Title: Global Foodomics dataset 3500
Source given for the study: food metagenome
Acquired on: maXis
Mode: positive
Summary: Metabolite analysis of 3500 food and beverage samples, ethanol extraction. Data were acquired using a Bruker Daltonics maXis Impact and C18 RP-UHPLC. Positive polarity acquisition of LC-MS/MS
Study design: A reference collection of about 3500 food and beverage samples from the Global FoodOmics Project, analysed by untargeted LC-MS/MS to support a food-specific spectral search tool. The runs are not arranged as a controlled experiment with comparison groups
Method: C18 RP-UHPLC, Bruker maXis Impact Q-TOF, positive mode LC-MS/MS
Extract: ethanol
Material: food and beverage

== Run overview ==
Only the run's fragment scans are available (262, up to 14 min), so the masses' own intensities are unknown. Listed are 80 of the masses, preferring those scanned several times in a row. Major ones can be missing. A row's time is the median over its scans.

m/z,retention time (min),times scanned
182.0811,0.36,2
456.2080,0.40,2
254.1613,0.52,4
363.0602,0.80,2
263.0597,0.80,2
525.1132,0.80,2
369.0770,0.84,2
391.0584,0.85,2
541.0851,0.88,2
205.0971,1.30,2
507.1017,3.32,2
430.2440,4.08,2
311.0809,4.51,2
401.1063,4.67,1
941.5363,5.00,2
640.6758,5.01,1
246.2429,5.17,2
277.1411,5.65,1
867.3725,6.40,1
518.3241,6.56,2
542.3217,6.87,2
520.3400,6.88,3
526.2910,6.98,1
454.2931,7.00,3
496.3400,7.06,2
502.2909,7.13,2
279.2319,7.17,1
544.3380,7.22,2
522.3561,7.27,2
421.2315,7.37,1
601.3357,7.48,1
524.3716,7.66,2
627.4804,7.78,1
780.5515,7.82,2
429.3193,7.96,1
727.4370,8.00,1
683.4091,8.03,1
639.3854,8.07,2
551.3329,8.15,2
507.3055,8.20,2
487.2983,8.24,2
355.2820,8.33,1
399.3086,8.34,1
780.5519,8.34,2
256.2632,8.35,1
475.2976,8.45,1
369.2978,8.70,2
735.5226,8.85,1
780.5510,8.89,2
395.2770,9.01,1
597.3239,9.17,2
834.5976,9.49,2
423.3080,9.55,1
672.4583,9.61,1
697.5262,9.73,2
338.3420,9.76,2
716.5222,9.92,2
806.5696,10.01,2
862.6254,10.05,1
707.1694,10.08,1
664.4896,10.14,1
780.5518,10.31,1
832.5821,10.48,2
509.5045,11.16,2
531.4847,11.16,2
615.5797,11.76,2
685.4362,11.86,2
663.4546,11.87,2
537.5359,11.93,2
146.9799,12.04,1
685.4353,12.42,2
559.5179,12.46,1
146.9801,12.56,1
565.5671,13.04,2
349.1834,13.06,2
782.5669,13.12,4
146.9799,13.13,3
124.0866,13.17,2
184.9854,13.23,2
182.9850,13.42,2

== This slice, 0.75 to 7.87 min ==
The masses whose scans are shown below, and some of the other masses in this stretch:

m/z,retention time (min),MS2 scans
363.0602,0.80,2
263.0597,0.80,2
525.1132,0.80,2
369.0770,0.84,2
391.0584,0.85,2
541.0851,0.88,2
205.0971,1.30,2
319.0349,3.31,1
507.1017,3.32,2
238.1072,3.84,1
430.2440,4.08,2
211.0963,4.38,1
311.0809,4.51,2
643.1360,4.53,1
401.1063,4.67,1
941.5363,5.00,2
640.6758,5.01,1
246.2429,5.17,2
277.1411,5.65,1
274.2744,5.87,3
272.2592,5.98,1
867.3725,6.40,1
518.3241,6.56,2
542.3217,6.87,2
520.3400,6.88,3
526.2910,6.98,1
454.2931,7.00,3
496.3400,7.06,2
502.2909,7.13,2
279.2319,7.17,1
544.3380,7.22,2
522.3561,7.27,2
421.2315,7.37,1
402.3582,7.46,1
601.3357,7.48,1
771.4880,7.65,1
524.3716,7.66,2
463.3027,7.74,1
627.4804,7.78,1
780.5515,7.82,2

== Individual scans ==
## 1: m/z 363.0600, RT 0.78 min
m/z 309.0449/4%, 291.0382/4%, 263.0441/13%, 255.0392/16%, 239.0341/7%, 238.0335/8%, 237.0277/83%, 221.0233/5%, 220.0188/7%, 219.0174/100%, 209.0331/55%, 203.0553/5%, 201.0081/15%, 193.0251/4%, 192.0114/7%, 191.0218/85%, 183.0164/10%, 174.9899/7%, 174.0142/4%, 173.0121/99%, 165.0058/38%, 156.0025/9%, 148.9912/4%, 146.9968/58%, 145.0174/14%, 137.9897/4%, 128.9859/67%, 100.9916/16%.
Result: Reads as metal adduct ion. Estimated probability 0.80.

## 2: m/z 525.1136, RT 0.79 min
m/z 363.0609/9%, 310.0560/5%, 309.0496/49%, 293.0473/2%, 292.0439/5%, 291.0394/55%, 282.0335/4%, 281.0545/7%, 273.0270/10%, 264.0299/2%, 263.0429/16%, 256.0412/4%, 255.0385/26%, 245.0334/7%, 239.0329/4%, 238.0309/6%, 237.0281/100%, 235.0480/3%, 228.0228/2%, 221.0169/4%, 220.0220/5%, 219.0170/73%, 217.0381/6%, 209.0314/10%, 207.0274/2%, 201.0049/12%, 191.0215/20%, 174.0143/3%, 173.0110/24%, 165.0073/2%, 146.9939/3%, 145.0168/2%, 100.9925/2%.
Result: No confident match or formula.

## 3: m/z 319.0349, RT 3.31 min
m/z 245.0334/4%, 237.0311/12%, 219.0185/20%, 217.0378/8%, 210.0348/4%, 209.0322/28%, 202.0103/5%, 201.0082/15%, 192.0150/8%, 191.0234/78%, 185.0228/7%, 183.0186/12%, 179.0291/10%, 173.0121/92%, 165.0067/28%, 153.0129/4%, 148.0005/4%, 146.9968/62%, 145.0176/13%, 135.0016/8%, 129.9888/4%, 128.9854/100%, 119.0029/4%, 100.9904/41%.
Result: Ranked ion formulas (unconfirmed): C9H11N4O7S+ 0.10.

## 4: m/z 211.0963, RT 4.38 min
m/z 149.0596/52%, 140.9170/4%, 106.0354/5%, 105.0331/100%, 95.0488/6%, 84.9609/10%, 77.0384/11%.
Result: [M+H]+ of C11H14O4, probably 2-(2-Hydroxyethoxy)ethyl benzoate, O=C(OCCOCCO)c1ccccc1. Estimated probability 0.80. Likely class: Benzene and substituted derivatives.
Candidates for C11H14O4 [M+H]+, with the chance of each: 2-(2-Hydroxyethoxy)ethyl benzoate, O=C(OCCOCCO)c1ccccc1, p=80%; not listed, p=20%
Fragment ions: m/z 149.0596 C9H9O2+ (*CCOC(=O)c1ccccc1); m/z 105.0331 C7H5O+ benzoyl; m/z 95.0488 C6H7O+; m/z 77.0384 C6H5+ phenyl

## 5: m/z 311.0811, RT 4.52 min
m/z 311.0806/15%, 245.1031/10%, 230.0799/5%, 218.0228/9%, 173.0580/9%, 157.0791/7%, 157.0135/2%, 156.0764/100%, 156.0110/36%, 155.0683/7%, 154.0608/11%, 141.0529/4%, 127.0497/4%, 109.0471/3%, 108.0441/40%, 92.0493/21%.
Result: [M+H]+ of C12H14N4O4S, probably Sulfadimethoxine, COc1cc(NS(=O)(=O)c2ccc(N)cc2)nc(OC)n1. Estimated probability 0.79. Likely class: Benzene and substituted derivatives.
Candidates for C12H14N4O4S [M+H]+, with the chance of each: Sulfadimethoxine, COc1cc(NS(=O)(=O)c2ccc(N)cc2)nc(OC)n1, p=79%; sulphamoprine, COc1cc(OC)nc(NS(=O)(=O)c2ccc(N)cc2)n1, p=9%; Sulfadoxine, COc1ncnc(NS(=O)(=O)c2ccc(N)cc2)c1OC, p=5%; not listed, p=7%
Fragment ions: m/z 311.0806 C12H15N4O4S+ (precursor); m/z 245.1031 C12H13N4O2+ (loss of H2O2S); m/z 218.0228 C6H8N3O4S+ (*S(=O)(=O)Nc1cc(OC)nc(OC)n1); m/z 156.0764 C6H10N3O2+ (*Nc1cc(OC)nc(OC)n1); m/z 156.0110 C6H6NO2S+ (*S(=O)(=O)c1ccc(N)cc1); m/z 154.0608 C6H8N3O2+ (*Nc1cc(OC)nc(OC)n1); m/z 108.0441 C6H6NO+; m/z 92.0493 C6H6N+ (*c1ccc(N)cc1)

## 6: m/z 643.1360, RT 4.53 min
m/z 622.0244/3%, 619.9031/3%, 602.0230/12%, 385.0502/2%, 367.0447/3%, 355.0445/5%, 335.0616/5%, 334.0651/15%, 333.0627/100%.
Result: Elutes with scan 5, and the two masses fit one molecule, C12H14N4O4S, as [M+H]+ there and [2M+Na]+ here. The ion is then C24H28N8NaO8S2+.

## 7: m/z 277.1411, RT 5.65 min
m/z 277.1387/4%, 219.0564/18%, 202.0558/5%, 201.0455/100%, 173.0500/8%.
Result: Composition C14H22NaO4+; not identified further. Another ion of the same compound would help confirm this. Some main peaks are unassigned, so the spectrum may be mixed.

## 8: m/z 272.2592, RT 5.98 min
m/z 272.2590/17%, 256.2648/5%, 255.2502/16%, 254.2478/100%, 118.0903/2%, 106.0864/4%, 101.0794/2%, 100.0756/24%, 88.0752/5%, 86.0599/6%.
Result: Ion C16H34NO2+, likely [M+H]+ of C16H33NO2; structure open. Estimated probability 0.80.
Candidates for C16H33NO2 [M+H]+, with the chance of each: CCCCCCCCCCCCN1CCOC(O)C1 (in silico), p=11%; not listed, p=89%
Fragment ions: m/z 272.2590 C16H34NO2+ (precursor); m/z 254.2478 C16H32NO+ (loss of H2O); m/z 106.0864 C4H12NO2+; m/z 100.0756 C5H10NO+; m/z 88.0752 C4H10NO+; m/z 86.0599 C4H8NO+

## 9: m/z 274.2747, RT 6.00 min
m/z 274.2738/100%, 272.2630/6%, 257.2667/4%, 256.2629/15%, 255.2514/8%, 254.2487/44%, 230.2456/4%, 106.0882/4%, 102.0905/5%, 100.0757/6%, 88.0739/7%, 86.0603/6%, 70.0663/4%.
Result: Composition C16H36NO2+; not identified further.

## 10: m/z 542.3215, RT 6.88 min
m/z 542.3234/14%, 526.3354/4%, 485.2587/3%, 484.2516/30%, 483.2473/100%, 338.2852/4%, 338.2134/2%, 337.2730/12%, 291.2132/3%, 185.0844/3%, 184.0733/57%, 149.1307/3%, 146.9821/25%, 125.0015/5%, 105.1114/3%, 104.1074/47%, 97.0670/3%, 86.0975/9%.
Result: Ion C26H50NNaO7P+, likely [M+Na]+ of C26H50NO7P; structure open. Estimated probability 0.93. Likely class: Glycerophospholipids.
Fragment ions: m/z 542.3234 C26H50NNaO7P+ (precursor); m/z 483.2473 C23H41NaO7P+ (loss of C3H9N); m/z 337.2730 C21H37O3+; m/z 146.9821 C2H5NaO4P+; m/z 104.1074 C5H14NO+

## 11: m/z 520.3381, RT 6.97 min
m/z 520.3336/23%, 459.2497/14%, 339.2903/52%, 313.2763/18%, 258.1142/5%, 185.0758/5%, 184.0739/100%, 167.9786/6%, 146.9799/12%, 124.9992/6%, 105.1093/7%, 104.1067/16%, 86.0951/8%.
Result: Appears at about the same time as scan 10, and the two masses fit one molecule, C26H50NO7P, as [M+Na]+ there and [M+H]+ here. A weak lead: LPC 18:2, C26H50NO7P, [M+H]+. Estimated probability 0.61.
Fragment ions: m/z 520.3336 C26H51NO7P+ (precursor); m/z 184.0739 C5H15NO4P+; m/z 124.9992 C2H6O4P+; m/z 104.1067 C5H14NO+

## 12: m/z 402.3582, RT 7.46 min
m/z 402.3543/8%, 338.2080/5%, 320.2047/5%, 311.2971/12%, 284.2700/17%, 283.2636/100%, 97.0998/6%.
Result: Best ion formula, uncertain: C23H48NO4+. Estimated probability 0.71.
Fragment ions: m/z 402.3543 C23H48NO4+ (precursor); m/z 283.2636 C18H35O2+

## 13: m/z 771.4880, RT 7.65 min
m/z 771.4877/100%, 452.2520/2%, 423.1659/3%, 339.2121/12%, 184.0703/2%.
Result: Best ion formula, uncertain: C39H72NaO13+. Another ion of the same compound would help confirm this.

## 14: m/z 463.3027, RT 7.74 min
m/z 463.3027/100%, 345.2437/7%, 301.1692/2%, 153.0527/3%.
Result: Composition C25H44NaO6+; not identified further. Another ion of the same compound would help confirm this.

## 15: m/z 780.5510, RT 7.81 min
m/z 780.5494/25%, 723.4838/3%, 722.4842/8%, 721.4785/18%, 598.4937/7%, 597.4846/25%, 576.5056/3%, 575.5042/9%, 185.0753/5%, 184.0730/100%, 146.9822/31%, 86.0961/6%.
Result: Best ion formula, uncertain: C42H80NNaO8P+. Estimated probability 0.62. Likely class: Glycerophospholipids.
Fragment ions: m/z 780.5494 C42H80NNaO8P+ (precursor); m/z 721.4785 C39H71NaO8P+ (loss of C3H9N); m/z 575.5042 C37H67O4+; m/z 146.9822 C2H5NaO4P+; m/z 86.0961 C5H12N+

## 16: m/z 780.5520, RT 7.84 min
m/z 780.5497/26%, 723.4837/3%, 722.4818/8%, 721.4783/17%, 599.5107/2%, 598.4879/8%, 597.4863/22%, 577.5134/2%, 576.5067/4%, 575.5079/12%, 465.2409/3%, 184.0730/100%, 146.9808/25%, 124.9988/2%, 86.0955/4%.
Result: Best ion formula, uncertain: C42H80NNaO8P+. Estimated probability 0.62. Likely class: Glycerophospholipids.
Fragment ions: m/z 780.5497 C42H80NNaO8P+ (precursor); m/z 721.4783 C39H71NaO8P+ (loss of C3H9N); m/z 146.9808 C2H5NaO4P+; m/z 86.0955 C5H12N+

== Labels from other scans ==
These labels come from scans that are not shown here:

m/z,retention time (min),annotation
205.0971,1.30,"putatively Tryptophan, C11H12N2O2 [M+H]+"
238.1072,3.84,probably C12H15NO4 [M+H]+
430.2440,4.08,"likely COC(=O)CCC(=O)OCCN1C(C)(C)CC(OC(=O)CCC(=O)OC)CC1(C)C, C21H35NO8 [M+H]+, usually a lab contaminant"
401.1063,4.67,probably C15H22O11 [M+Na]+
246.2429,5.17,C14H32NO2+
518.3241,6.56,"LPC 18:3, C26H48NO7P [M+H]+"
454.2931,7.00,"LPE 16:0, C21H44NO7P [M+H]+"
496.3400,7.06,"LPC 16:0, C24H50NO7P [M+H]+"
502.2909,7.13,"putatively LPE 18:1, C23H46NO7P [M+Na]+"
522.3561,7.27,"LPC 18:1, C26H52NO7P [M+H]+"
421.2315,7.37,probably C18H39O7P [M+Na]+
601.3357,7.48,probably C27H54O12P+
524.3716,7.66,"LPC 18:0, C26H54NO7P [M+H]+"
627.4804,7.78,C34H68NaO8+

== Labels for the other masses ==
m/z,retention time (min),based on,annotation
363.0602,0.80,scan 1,probably a metal adduct ion
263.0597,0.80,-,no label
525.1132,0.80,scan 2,no label
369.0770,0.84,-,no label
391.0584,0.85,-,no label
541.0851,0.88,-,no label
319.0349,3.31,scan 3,no label
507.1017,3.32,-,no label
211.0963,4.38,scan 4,"likely 2-(2-Hydroxyethoxy)ethyl benzoate, C11H14O4 [M+H]+, usually a lab contaminant"
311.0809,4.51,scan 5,"likely Sulfadimethoxine, C12H14N4O4S [M+H]+, often an added standard"
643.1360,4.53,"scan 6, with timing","probably [2M+Na]+ of the molecule that gives 311.0809 (likely Sulfadimethoxine), often an added standard"
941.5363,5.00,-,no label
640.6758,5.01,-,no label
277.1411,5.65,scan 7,probably C14H22NaO4+ (the spectrum may be mixed)
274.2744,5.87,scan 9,probably C16H36NO2+
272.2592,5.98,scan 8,probably C16H33NO2 [M+H]+
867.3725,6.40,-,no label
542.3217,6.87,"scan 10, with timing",probably [M+Na]+ of the molecule that gives 520.3400 (tentatively LPC 18:2)
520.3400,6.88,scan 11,"tentatively LPC 18:2, C26H50NO7P [M+H]+"
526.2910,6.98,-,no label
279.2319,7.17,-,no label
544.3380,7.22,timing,probably [M+Na]+ of the molecule that gives 522.3561 (LPC 18:1)
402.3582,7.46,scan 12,tentatively C23H48NO4+
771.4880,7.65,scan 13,tentatively C39H72NaO13+
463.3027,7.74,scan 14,probably C25H44NaO6+
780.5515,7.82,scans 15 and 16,tentatively C42H80NNaO8P+

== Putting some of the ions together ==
- At 4.51 min, 2 masses probably come from one molecule, likely Sulfadimethoxine (C12H14N4O4S), often an added standard: 311.0809 [M+H]+ and 643.1360 [2M+Na]+.
- At 6.88 min, 2 masses probably come from one molecule, tentatively LPC 18:2 (C26H50NO7P): 520.3400 [M+H]+ and 542.3217 [M+Na]+.
- At 7.27 min, 2 masses probably come from one molecule, LPC 18:1 (C26H52NO7P): 522.3561 [M+H]+ and 544.3380 [M+Na]+.